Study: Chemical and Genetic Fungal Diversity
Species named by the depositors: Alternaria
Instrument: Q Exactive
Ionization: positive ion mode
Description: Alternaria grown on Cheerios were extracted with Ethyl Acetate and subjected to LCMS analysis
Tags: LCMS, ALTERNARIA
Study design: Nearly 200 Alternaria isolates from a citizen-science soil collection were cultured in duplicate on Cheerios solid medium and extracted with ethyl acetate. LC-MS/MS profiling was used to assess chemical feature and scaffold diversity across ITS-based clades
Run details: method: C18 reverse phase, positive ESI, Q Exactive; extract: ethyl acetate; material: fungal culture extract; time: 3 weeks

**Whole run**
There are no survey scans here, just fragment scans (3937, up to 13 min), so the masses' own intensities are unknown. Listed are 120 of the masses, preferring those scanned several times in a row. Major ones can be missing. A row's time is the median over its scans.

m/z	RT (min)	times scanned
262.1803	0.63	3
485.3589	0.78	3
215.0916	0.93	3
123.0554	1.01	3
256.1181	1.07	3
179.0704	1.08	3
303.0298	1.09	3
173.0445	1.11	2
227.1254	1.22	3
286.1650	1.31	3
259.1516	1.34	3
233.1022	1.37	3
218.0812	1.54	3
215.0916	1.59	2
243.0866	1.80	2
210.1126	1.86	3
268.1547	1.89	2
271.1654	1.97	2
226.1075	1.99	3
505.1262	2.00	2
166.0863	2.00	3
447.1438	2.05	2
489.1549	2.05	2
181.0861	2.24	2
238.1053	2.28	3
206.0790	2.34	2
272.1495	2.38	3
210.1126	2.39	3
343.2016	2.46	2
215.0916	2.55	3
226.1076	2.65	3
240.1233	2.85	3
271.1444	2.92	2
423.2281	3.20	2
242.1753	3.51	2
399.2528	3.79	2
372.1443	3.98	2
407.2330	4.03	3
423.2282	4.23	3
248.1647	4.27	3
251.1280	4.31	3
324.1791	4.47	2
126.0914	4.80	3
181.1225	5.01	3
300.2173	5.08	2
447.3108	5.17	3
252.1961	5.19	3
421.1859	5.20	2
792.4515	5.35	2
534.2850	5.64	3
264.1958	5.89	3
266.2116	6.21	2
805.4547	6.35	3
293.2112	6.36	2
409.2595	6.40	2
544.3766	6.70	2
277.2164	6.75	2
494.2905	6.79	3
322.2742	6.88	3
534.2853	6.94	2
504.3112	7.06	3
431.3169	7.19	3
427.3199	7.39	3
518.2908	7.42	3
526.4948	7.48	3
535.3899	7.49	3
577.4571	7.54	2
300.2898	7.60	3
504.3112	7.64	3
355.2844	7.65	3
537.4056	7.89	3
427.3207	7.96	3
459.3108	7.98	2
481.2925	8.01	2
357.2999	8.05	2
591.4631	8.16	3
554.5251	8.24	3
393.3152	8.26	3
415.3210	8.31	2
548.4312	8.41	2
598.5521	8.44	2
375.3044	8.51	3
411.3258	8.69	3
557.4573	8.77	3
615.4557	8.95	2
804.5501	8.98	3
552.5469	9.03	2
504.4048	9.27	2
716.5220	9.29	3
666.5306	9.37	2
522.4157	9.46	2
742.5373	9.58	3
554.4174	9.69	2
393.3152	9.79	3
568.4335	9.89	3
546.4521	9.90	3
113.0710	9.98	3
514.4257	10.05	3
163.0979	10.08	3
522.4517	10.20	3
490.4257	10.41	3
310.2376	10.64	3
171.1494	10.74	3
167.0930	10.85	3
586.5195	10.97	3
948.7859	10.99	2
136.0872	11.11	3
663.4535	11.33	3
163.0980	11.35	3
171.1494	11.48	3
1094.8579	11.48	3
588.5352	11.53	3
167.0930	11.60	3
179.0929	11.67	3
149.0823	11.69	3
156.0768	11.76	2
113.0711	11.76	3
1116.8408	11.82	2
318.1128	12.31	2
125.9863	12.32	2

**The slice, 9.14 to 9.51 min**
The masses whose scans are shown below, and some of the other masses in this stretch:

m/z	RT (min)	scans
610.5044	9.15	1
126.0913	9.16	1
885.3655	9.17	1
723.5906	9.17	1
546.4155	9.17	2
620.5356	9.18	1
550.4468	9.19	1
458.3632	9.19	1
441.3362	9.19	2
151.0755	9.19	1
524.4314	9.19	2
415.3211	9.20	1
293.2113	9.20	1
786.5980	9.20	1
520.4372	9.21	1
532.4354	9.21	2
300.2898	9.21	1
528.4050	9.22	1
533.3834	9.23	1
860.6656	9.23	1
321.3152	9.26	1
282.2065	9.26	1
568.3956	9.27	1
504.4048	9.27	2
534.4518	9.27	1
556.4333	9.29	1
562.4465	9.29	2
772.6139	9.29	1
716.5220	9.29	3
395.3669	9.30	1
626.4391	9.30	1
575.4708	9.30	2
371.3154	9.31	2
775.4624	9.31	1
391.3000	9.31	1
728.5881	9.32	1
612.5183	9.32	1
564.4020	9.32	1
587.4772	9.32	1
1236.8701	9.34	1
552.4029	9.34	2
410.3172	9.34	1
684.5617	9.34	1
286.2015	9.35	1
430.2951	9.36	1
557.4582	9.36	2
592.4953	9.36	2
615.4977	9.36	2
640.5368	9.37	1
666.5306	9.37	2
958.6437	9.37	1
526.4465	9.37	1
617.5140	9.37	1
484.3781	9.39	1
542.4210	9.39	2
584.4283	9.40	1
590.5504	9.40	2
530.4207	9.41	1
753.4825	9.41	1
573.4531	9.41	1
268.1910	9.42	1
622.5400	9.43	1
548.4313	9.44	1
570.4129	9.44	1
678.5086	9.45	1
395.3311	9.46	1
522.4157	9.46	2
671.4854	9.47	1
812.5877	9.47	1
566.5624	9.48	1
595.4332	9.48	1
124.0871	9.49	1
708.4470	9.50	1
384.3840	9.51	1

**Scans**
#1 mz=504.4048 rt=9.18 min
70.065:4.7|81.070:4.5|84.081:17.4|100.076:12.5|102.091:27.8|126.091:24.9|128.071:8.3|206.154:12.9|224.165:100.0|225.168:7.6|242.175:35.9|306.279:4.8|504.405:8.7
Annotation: Tentative composition C31H54NO4+.
Peak assignments:
- 70.065: C4H8N+
- 81.070: C6H9+
- 84.081: C5H10N+
- 100.076: C5H10NO+
- 102.091: C5H12NO+
- 126.091: C7H12NO+
- 128.071: C6H10NO2+
- 206.154: C13H20NO+
- 224.165: C13H22NO2+
- 242.175: C13H24NO3+
- 306.279: C20H36NO+ loss of C11H18O3
- 504.405: C31H54NO4+ precursor

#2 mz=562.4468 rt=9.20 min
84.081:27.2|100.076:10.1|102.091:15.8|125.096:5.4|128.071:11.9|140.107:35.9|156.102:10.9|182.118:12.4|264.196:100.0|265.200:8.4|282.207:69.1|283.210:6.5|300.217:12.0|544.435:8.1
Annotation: Ion C34H60NO5+, likely [M+H]+ of C34H59NO5; structure open.
Peak assignments:
- 84.081: C5H10N+
- 100.076: C5H10NO+
- 102.091: C5H12NO+
- 125.096: C8H13O+
- 128.071: C6H10NO2+
- 140.107: C8H14NO+
- 156.102: C8H14NO2+
- 182.118: C10H16NO2+
- 264.196: C16H26NO2+
- 282.207: C16H28NO3+
- 300.217: C16H30NO4+
- 544.435: C34H58NO4+ loss of H2O

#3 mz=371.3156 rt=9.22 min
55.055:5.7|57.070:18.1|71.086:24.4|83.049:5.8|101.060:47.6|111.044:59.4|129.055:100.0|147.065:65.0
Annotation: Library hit: Di(2-ethylhexyl) adipate; C22H42O4; [M+H]+; CCCCC(CC)COC(=O)CCCCC(=O)OCC(CC)CCCC.
Peak assignments:
- 55.055: C4H7+
- 57.070: C4H9+ from *CCCC
- 71.086: C5H11+
- 83.049: C5H7O+
- 101.060: C5H9O2+
- 111.044: C6H7O2+
- 129.055: C6H9O3+
- 147.065: C6H11O4+

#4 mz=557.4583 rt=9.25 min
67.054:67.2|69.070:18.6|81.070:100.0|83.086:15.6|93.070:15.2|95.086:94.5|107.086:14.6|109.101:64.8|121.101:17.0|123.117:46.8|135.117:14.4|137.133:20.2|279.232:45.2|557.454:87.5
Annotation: Ion formula C36H61O4+; adduct and structure open.
Peak assignments:
- 67.054: C5H7+
- 69.070: C5H9+
- 81.070: C6H9+
- 83.086: C6H11+
- 93.070: C7H9+
- 95.086: C7H11+
- 107.086: C8H11+
- 109.101: C8H13+
- 121.101: C9H13+
- 123.117: C9H15+
- 135.117: C10H15+
- 137.133: C10H17+
- 279.232: C18H31O2+
- 557.454: C36H61O4+ precursor

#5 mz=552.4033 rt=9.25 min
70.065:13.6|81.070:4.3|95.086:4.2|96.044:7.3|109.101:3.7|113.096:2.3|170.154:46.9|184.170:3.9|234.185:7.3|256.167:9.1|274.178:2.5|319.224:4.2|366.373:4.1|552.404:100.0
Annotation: Small ions: 170.154 C10H20NO+, 109.101 C8H13+, 96.044 C5H6NO+, 95.086 C7H11+, 81.070 C6H9+, 70.065 C4H8N+. Possible markers: 70.065 (proline immonium). Candidate ion formulas, none certain: C28H59NO7P+ 0.49; C35H54NO4+ 0.11.

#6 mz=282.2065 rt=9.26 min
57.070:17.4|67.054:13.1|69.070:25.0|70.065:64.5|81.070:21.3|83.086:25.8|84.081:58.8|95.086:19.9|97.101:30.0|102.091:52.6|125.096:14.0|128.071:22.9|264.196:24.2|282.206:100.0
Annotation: Ion formula C16H28NO3+; adduct and structure open.
Peak assignments:
- 57.070: C4H9+
- 67.054: C5H7+
- 69.070: C5H9+
- 70.065: C4H8N+
- 81.070: C6H9+
- 83.086: C6H11+ loss of C10H17NO3
- 84.081: C5H10N+ loss of C11H18O3
- 95.086: C7H11+ loss of C9H17NO3
- 97.101: C7H13+ loss of C9H15NO3
- 102.091: C5H12NO+ loss of C11H16O2
- 125.096: C8H13O+ loss of C8H15NO2
- 128.071: C6H10NO2+ loss of C10H18O
- 264.196: C16H26NO2+ loss of H2O
- 282.206: C16H28NO3+ precursor

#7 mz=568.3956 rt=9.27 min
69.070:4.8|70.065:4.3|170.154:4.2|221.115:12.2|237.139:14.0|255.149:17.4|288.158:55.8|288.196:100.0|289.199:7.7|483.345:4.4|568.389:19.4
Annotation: Tentative composition C33H55NNaO5+. This ion alone may not settle the call.
Peak assignments:
- 69.070: C5H9+
- 70.065: C4H8N+
- 170.154: C10H20NO+
- 221.115: C11H18NaO3+
- 288.158: C15H23NNaO3+
- 288.196: C18H26NO2+
- 483.345: C29H48NaO4+ loss of C4H7NO

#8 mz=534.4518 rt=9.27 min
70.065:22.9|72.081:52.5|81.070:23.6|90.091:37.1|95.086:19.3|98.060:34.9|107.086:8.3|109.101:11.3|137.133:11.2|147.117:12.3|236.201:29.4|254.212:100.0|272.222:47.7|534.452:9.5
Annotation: Tentative composition C33H60NO4+.
Peak assignments:
- 70.065: C4H8N+
- 72.081: C4H10N+
- 81.070: C6H9+
- 90.091: C4H12NO+
- 95.086: C7H11+
- 98.060: C5H8NO+
- 107.086: C8H11+
- 109.101: C8H13+
- 137.133: C10H17+
- 147.117: C11H15+
- 236.201: C15H26NO+
- 254.212: C15H28NO2+
- 272.222: C15H30NO3+
- 534.452: C33H60NO4+ precursor

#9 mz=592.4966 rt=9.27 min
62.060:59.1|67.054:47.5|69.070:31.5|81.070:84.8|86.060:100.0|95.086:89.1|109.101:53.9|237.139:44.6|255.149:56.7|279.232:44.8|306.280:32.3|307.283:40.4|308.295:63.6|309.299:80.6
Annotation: Small ions: 109.101 C8H13+, 95.086 C7H11+, 86.060 C4H8NO+, 81.070 C6H9+, 69.070 C5H9+, 67.054 C5H7+, 62.060 C2H8NO+.

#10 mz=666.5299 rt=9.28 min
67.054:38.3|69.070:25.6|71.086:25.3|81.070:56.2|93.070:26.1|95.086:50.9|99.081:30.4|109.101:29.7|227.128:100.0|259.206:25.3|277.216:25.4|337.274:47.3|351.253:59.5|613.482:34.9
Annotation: Tentative composition C39H72NO7+. This ion alone may not settle the call.
Peak assignments:
- 67.054: C5H7+
- 69.070: C5H9+
- 71.086: C5H11+
- 81.070: C6H9+
- 93.070: C7H9+
- 95.086: C7H11+
- 99.081: C6H11O+
- 109.101: C8H13+
- 227.128: C12H19O4+
- 259.206: C18H27O+
- 277.216: C18H29O2+
- 337.274: C21H37O3+
- 351.253: C21H35O4+
- 613.482: C39H65O5+ loss of 2 H2O + NH3

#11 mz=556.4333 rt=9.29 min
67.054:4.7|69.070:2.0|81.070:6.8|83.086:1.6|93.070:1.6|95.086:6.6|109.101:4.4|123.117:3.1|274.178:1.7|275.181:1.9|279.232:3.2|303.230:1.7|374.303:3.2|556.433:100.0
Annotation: Tentative composition C33H59NNaO4+. This ion alone may not settle the call.
Peak assignments:
- 67.054: C5H7+
- 69.070: C5H9+
- 81.070: C6H9+
- 83.086: C6H11+
- 93.070: C7H9+
- 95.086: C7H11+
- 109.101: C8H13+
- 123.117: C9H15+
- 274.178: C15H25NNaO2+
- 279.232: C18H31O2+
- 303.230: C18H32NaO2+
- 374.303: C22H41NNaO2+ loss of C11H18O2
- 556.433: C33H59NNaO4+ precursor

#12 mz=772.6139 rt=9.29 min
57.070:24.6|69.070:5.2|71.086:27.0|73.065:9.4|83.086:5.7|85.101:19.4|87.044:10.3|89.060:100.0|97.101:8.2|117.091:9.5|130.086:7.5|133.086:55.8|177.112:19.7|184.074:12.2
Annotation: Tentatively CCCCCCCCCCCCCCCCCCOCCOCCOCCOCCOCCOCCOCCOCCOCCOCCOCCO or a related isomer (C40H82O12, [M+NH4]+). Class: Organooxygen compounds.
Peak assignments:
- 57.070: C4H9+
- 69.070: C5H9+
- 71.086: C5H11+
- 73.065: C4H9O+
- 83.086: C6H11+
- 85.101: C6H13+
- 87.044: C4H7O2+
- 89.060: C4H9O2+
- 97.101: C7H13+
- 117.091: C6H13O2+
- 133.086: C6H13O3+
- 177.112: C8H17O4+

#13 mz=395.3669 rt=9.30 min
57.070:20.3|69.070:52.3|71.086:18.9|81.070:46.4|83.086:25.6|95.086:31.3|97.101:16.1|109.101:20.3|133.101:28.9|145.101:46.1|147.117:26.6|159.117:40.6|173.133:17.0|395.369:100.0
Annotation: Ion C29H47+, likely [M+H-2H2O]+ of C29H50O2; structure open. Class: Steroids and steroid derivatives.
Peak assignments:
- 57.070: C4H9+
- 69.070: C5H9+
- 71.086: C5H11+
- 81.070: C6H9+
- 83.086: C6H11+
- 95.086: C7H11+
- 97.101: C7H13+
- 109.101: C8H13+
- 133.101: C10H13+
- 145.101: C11H13+
- 147.117: C11H15+
- 159.117: C12H15+
- 173.133: C13H17+
- 395.369: C29H47+ precursor

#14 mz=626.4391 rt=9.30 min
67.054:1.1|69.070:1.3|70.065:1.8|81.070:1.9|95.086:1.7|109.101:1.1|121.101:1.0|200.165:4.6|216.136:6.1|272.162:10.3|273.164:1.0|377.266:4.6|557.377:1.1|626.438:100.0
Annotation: Small ions: 121.101 C9H13+, 109.101 C8H13+, 95.086 C7H11+, 81.070 C6H9+, 70.065 C4H8N+, 69.070 C5H9+, 67.054 C5H7+. Possible markers: 70.065 (proline immonium).

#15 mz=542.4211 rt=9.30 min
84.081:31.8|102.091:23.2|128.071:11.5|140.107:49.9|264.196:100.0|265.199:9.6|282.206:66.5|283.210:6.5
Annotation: Candidate ion formulas, none certain: C34H56NO4+ 0.88. Under C34H56NO4+: fragments: 282.206 C16H28NO3+, 264.196 C16H26NO2+.

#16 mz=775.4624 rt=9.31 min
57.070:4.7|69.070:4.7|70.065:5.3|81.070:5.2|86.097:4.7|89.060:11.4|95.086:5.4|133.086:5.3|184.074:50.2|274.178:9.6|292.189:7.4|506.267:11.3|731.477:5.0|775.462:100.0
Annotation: Small ions: 133.086 C6H13O3+, 95.086 C7H11+, 89.060 C4H9O2+, 86.097 C5H12N+, 81.070 C6H9+, 70.065 C4H8N+, 69.070 C5H9+, 57.070 C4H9+. Possible markers: 89.060 (polyethylene glycol unit).

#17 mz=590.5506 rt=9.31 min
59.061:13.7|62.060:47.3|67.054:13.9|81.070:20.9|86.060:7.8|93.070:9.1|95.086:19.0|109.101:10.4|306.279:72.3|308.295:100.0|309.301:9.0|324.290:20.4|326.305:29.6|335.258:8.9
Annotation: Ion C38H72NO3+, likely [M+H]+ of C38H71NO3; structure open.
Peak assignments:
- 62.060: C2H8NO+
- 67.054: C5H7+
- 81.070: C6H9+
- 86.060: C4H8NO+
- 93.070: C7H9+
- 95.086: C7H11+
- 109.101: C8H13+
- 306.279: C20H36NO+
- 308.295: C20H38NO+
- 324.290: C20H38NO2+
- 326.305: C20H40NO2+
- 335.258: C21H35O3+

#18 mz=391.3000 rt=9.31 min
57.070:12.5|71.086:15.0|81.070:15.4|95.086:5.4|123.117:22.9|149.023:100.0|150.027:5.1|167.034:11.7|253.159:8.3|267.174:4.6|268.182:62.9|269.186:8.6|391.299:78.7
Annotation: Tentative composition C28H39O+. This ion alone may not settle the call.
Peak assignments:
- 57.070: C4H9+
- 71.086: C5H11+
- 81.070: C6H9+
- 95.086: C7H11+
- 123.117: C9H15+
- 253.159: C18H21O+ loss of C10H18
- 267.174: C19H23O+ loss of C9H16
- 268.182: C19H24O+•
- 391.299: C28H39O+ precursor

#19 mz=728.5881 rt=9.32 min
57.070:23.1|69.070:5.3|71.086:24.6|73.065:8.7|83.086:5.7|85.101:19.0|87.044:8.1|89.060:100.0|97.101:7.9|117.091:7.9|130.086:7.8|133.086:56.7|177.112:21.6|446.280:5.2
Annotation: Tentatively CCCCCCCCCCCCCCCCCCOCCOCCOCCOCCOCCOCCOCCOCCOCCOCCO or a related isomer (C38H78O11, [M+NH4]+). Class: Organooxygen compounds.
Peak assignments:
- 57.070: C4H9+
- 69.070: C5H9+
- 71.086: C5H11+
- 73.065: C4H9O+
- 83.086: C6H11+
- 85.101: C6H13+
- 87.044: C4H7O2+
- 97.101: C7H13+
- 117.091: C6H13O2+

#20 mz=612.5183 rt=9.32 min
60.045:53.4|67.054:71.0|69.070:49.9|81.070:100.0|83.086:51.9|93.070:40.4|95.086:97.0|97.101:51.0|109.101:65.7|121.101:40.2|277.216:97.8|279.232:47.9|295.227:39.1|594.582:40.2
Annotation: Tentative composition C36H70NO6+. A better scan would help confirm this.
Peak assignments:
- 67.054: C5H7+
- 69.070: C5H9+
- 81.070: C6H9+
- 83.086: C6H11+
- 93.070: C7H9+
- 95.086: C7H11+
- 97.101: C7H13+
- 109.101: C8H13+
- 121.101: C9H13+
- 277.216: C18H29O2+
- 279.232: C18H31O2+
- 295.227: C18H31O3+

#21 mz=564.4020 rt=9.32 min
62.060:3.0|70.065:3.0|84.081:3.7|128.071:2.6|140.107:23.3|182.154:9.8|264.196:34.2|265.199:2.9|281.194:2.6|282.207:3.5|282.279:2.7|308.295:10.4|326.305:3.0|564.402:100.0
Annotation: Tentative composition C31H59KNO5+. This ion alone may not settle the call.
Peak assignments:
- 62.060: C2H8NO+
- 70.065: C4H8N+
- 84.081: C5H10N+
- 128.071: C6H10NO2+
- 140.107: C8H14NO+
- 182.154: C11H20NO+
- 264.196: C16H26NO2+
- 282.207: C16H28NO3+
- 282.279: C18H36NO+
- 308.295: C20H38NO+
- 326.305: C20H40NO2+
- 564.402: C31H59KNO5+ precursor

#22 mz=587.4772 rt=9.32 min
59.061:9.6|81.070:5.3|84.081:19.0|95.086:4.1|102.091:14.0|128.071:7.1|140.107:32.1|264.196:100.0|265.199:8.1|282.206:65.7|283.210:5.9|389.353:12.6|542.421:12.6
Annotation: Mass differences fit C2H7N to 542.421. Small ions: 140.107 C8H14NO+, 128.071 C6H10NO2+, 102.091 C5H12NO+, 84.081 C5H10N+, 81.070 C6H9+, 59.061 C2H7N2+. Possible markers: 84.081 (lysine or pipecolate immonium). Candidate ion formulas, none certain: C36H63N2O4+ 0.20.

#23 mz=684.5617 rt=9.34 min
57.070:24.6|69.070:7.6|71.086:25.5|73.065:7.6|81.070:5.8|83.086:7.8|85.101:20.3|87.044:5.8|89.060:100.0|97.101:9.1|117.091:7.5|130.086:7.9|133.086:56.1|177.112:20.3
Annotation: Ion formula C36H78NO10+; adduct and structure open. Class: Organooxygen compounds.
Peak assignments:
- 57.070: C4H9+
- 69.070: C5H9+
- 71.086: C5H11+
- 73.065: C4H9O+
- 81.070: C6H9+
- 83.086: C6H11+
- 85.101: C6H13+
- 87.044: C4H7O2+
- 97.101: C7H13+
- 117.091: C6H13O2+

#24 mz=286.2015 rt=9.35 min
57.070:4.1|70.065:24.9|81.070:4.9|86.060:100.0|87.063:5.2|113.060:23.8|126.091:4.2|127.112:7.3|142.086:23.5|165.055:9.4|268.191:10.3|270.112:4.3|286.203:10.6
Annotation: Ion formula C15H28NO4+; adduct and structure open.
Peak assignments:
- 57.070: C4H9+
- 70.065: C4H8N+
- 81.070: C6H9+
- 86.060: C4H8NO+
- 113.060: C6H9O2+ loss of C9H19NO2
- 126.091: C7H12NO+ loss of C8H16O3
- 127.112: C8H15O+ loss of C7H13NO3
- 142.086: C7H12NO2+ loss of C8H16O2
- 268.191: C15H26NO3+ loss of H2O
- 286.203: C15H28NO4+ precursor

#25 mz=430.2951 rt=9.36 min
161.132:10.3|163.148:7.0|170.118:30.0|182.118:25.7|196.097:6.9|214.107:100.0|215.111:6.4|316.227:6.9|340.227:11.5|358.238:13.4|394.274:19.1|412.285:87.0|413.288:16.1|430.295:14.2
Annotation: Level 2: C26H39NO4 | [M+H]+ | CC1CC(C)CC2C=CC(C3(C)OC3C)C(C(=O)c3c(O)c(C(C)CC)n(C)c3O)C12.
Peak assignments:
- 161.132: C12H17+
- 163.148: C12H19+
- 170.118: C9H16NO2+ from *c1c(O)c(C(C)CC)n(C)c1O
- 182.118: C10H16NO2+
- 196.097: C10H14NO3+ from *C(=O)c1c(O)c(C(C)CC)n(C)c1O
- 214.107: C10H16NO4+
- 316.227: C20H30NO2+ loss of C6H10O2
- 340.227: C22H30NO2+ loss of C4H10O2
- 358.238: C22H32NO3+ from *C1C=CC2CC(C)CC(C)C2C1C(=O)c1c(O)c(C(C)CC)n(C)c1O
- 394.274: C26H36NO2+ loss of 2 H2O
- 412.285: C26H38NO3+ loss of H2O
- 430.295: C26H40NO4+ precursor

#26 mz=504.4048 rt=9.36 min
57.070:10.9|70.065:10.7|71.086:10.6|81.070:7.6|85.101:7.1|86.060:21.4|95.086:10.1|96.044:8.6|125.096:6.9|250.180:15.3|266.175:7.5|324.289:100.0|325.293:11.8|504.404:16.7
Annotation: Ion formula C31H54NO4+; adduct and structure open. This ion alone may not settle the call.
Peak assignments:
- 57.070: C4H9+
- 70.065: C4H8N+
- 71.086: C5H11+
- 81.070: C6H9+
- 85.101: C6H13+
- 86.060: C4H8NO+
- 95.086: C7H11+
- 96.044: C5H6NO+
- 125.096: C8H13O+
- 250.180: C15H24NO2+
- 266.175: C15H24NO3+
- 324.289: C20H38NO2+ loss of C11H16O2
- 504.404: C31H54NO4+ precursor

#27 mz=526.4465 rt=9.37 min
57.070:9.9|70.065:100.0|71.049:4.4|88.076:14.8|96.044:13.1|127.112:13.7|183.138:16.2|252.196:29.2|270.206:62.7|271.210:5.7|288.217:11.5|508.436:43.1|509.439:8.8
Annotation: Ion C31H60NO5+, likely [M+H]+ of C31H59NO5; structure open. Class: Fatty Acyls.
Peak assignments:
- 57.070: C4H9+
- 70.065: C4H8N+
- 71.049: C4H7O+
- 88.076: C4H10NO+
- 96.044: C5H6NO+
- 127.112: C8H15O+
- 183.138: C11H19O2+
- 252.196: C15H26NO2+
- 270.206: C15H28NO3+
- 288.217: C15H30NO4+
- 508.436: C31H58NO4+ loss of H2O

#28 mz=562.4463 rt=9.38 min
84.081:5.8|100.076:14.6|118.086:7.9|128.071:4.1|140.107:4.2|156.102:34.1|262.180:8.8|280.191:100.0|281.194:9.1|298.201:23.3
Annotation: Ion formula C34H60NO5+; adduct and structure open.
Peak assignments:
- 84.081: C5H10N+
- 100.076: C5H10NO+
- 118.086: C5H12NO2+
- 128.071: C6H10NO2+
- 140.107: C8H14NO+
- 156.102: C8H14NO2+
- 262.180: C16H24NO2+
- 280.191: C16H26NO3+
- 298.201: C16H28NO4+

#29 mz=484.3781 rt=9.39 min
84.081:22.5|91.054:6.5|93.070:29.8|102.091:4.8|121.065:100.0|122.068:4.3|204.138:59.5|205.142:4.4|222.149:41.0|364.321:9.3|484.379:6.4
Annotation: Tentative composition C31H50NO3+.
Peak assignments:
- 84.081: C5H10N+
- 91.054: C7H7+
- 93.070: C7H9+
- 102.091: C5H12NO+
- 121.065: C8H9O+
- 204.138: C13H18NO+
- 222.149: C13H20NO2+
- 364.321: C23H42NO2+ loss of C8H8O
- 484.379: C31H50NO3+ precursor

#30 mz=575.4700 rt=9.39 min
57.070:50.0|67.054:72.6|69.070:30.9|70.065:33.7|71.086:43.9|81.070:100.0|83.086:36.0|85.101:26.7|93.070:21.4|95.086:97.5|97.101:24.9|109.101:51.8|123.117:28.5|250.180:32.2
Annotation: Small ions: 123.117 C9H15+, 109.101 C8H13+, 97.101 C7H13+, 95.086 C7H11+, 93.070 C7H9+, 85.101 C6H13+, 83.086 C6H11+, 81.070 C6H9+, 71.086 C5H11+, 70.065 C4H8N+, 69.070 C5H9+, 67.054 C5H7+, 57.070 C4H9+. Possible markers: 70.065 (proline immonium). Candidate ion formulas, none certain: C35H64N2O2P+ 0.45.

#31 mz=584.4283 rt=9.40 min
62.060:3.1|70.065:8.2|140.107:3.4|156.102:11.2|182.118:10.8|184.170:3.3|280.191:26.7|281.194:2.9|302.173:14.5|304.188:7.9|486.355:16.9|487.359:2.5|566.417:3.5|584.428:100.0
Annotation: Ion formula C34H59NNaO5+; adduct and structure open. This ion alone may not settle the call.
Peak assignments:
- 62.060: C2H8NO+
- 70.065: C4H8N+
- 140.107: C8H14NO+
- 156.102: C8H14NO2+
- 182.118: C10H16NO2+
- 184.170: C11H22NO+
- 280.191: C16H26NO3+
- 302.173: C16H25NNaO3+
- 304.188: C16H27NNaO3+
- 486.355: C28H49NNaO4+ loss of C6H10O
- 566.417: C34H57NNaO4+ loss of H2O
- 584.428: C34H59NNaO5+ precursor

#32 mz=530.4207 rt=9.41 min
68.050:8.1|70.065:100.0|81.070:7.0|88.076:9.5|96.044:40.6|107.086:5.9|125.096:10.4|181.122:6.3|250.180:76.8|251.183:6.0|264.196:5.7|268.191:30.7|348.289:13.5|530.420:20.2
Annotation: Ion formula C33H56NO4+; adduct and structure open. Class: Fatty Acyls.
Peak assignments:
- 68.050: C4H6N+
- 70.065: C4H8N+
- 81.070: C6H9+
- 88.076: C4H10NO+
- 96.044: C5H6NO+
- 107.086: C8H11+
- 125.096: C8H13O+
- 181.122: C11H17O2+
- 250.180: C15H24NO2+
- 264.196: C16H26NO2+
- 268.191: C15H26NO3+
- 348.289: C22H38NO2+ loss of C11H18O2
- 530.420: C33H56NO4+ precursor

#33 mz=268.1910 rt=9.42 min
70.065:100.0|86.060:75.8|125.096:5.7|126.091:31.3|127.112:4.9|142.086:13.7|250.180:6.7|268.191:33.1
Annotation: Ion formula C15H26NO3+; adduct and structure open.
Peak assignments:
- 70.065: C4H8N+ loss of C11H18O3
- 86.060: C4H8NO+ loss of C11H18O2
- 125.096: C8H13O+ loss of C7H13NO2
- 126.091: C7H12NO+ loss of C8H14O2
- 127.112: C8H15O+ loss of C7H11NO2
- 142.086: C7H12NO2+ loss of C8H14O
- 250.180: C15H24NO2+ loss of H2O
- 268.191: C15H26NO3+ precursor

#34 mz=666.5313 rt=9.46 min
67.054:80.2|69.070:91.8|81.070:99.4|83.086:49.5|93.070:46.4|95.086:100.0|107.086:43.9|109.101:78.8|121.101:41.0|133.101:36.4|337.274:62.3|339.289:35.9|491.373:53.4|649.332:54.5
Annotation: Tentative composition C39H72NO7+. This ion alone may not settle the call.
Peak assignments:
- 67.054: C5H7+
- 69.070: C5H9+
- 81.070: C6H9+
- 83.086: C6H11+
- 93.070: C7H9+
- 95.086: C7H11+
- 107.086: C8H11+
- 109.101: C8H13+
- 121.101: C9H13+
- 133.101: C10H13+
- 337.274: C21H37O3+
- 339.289: C21H39O3+
- 491.373: C30H51O5+ loss of C9H21NO2

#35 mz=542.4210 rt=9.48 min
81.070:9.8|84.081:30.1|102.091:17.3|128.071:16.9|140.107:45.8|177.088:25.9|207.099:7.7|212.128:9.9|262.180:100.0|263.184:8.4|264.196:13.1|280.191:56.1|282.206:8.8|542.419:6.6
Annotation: Candidate ion formulas, none certain: C34H56NO4+ 0.59. Under C34H56NO4+: fragments: 282.206 C16H28NO3+, 280.191 C16H26NO3+, 264.196 C16H26NO2+, 262.180 C16H24NO2+, 212.128 C11H18NO3+, 140.107 C8H14NO+, 128.071 C6H10NO2+, 102.091 C5H12NO+, 84.081 C5H10N+, 81.070 C6H9+.

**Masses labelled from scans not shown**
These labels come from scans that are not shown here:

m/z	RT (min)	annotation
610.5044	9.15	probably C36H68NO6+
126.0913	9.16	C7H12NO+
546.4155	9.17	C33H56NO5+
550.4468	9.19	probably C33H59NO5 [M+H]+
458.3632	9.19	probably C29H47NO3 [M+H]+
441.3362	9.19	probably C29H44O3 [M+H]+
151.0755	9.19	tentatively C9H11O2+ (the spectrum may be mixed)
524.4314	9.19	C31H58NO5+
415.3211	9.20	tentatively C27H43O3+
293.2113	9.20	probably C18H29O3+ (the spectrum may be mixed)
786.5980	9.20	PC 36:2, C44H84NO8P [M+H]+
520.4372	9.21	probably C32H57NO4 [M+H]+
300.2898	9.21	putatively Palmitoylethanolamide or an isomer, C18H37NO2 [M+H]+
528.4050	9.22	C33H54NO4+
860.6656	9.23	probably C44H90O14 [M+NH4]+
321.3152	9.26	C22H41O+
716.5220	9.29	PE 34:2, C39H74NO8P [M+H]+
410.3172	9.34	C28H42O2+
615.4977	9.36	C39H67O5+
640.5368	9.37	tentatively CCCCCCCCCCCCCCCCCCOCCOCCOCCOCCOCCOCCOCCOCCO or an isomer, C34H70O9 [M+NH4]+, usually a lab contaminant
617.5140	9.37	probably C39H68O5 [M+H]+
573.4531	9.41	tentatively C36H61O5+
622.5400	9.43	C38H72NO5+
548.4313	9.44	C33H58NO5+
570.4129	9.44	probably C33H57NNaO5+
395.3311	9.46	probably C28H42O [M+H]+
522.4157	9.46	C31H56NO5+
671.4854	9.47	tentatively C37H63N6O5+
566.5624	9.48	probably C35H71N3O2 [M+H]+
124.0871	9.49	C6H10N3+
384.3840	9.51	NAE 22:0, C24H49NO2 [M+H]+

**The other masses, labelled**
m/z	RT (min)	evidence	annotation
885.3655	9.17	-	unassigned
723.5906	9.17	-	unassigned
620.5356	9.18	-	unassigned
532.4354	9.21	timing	probably [M+H-H2O]+ of the molecule that gives 550.4468 (C33H59NO5)
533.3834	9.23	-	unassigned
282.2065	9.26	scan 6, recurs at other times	C16H28NO3+ (perhaps background, or a peak's tail)
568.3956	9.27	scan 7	tentatively C33H55NNaO5+
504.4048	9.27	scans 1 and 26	tentatively C31H54NO4+
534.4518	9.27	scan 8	tentatively C33H60NO4+
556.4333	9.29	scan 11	tentatively C33H59NNaO4+
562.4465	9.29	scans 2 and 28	probably C34H59NO5 [M+H]+
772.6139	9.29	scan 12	tentatively CCCCCCCCCCCCCCCCCCOCCOCCOCCOCCOCCOCCOCCOCCOCCOCCOCCO or an isomer, C40H82O12 [M+NH4]+, usually a lab contaminant
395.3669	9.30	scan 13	probably C29H50O2 [M+H-2H2O]+
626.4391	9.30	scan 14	unassigned
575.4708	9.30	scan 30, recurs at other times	unassigned (perhaps background, or a peak's tail)
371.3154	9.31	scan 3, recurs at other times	putatively Di(2-ethylhexyl) adipate, C22H42O4 [M+H]+, usually a lab contaminant (perhaps background, or a peak's tail)
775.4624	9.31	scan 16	unassigned
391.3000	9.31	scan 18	tentatively C28H39O+
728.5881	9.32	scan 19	tentatively CCCCCCCCCCCCCCCCCCOCCOCCOCCOCCOCCOCCOCCOCCOCCOCCO or an isomer, C38H78O11 [M+NH4]+, usually a lab contaminant
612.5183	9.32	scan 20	tentatively C36H70NO6+
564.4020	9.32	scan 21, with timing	probably [M+K]+ of the molecule that gives 526.4465 (C31H59NO5)
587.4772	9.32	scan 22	unassigned
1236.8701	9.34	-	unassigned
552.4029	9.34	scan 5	unassigned
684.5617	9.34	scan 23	C36H78NO10+
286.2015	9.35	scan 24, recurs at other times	C15H28NO4+ (perhaps background, or a peak's tail)
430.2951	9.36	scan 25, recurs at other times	putatively CCC(C)c1c(O)c(C(=O)C2C3C(C)CC(C)CC3C=CC2C2(C)OC2C)c(O)n1C, C26H39NO4 [M+H]+ (perhaps background, or a peak's tail)
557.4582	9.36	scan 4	C36H61O4+
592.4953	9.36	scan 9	unassigned
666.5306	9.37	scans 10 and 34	tentatively C39H72NO7+
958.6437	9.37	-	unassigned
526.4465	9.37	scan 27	probably C31H59NO5 [M+H]+
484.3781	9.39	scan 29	tentatively C31H50NO3+
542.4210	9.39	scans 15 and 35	unassigned
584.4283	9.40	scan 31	probably C34H59NNaO5+
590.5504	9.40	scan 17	probably C38H71NO3 [M+H]+
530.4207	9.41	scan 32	C33H56NO4+
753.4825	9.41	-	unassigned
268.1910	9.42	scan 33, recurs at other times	C15H26NO3+ (perhaps background, or a peak's tail)
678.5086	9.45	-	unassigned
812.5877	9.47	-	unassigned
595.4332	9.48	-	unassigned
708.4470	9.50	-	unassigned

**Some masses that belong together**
- At 9.19 min, 2 masses probably come from one molecule, C33H59NO5: 550.4468 [M+H]+ and 532.4354 [M+H-H2O]+.
- At 9.37 min, 2 masses probably come from one molecule, C31H59NO5: 526.4465 [M+H]+ and 564.4020 [M+K]+.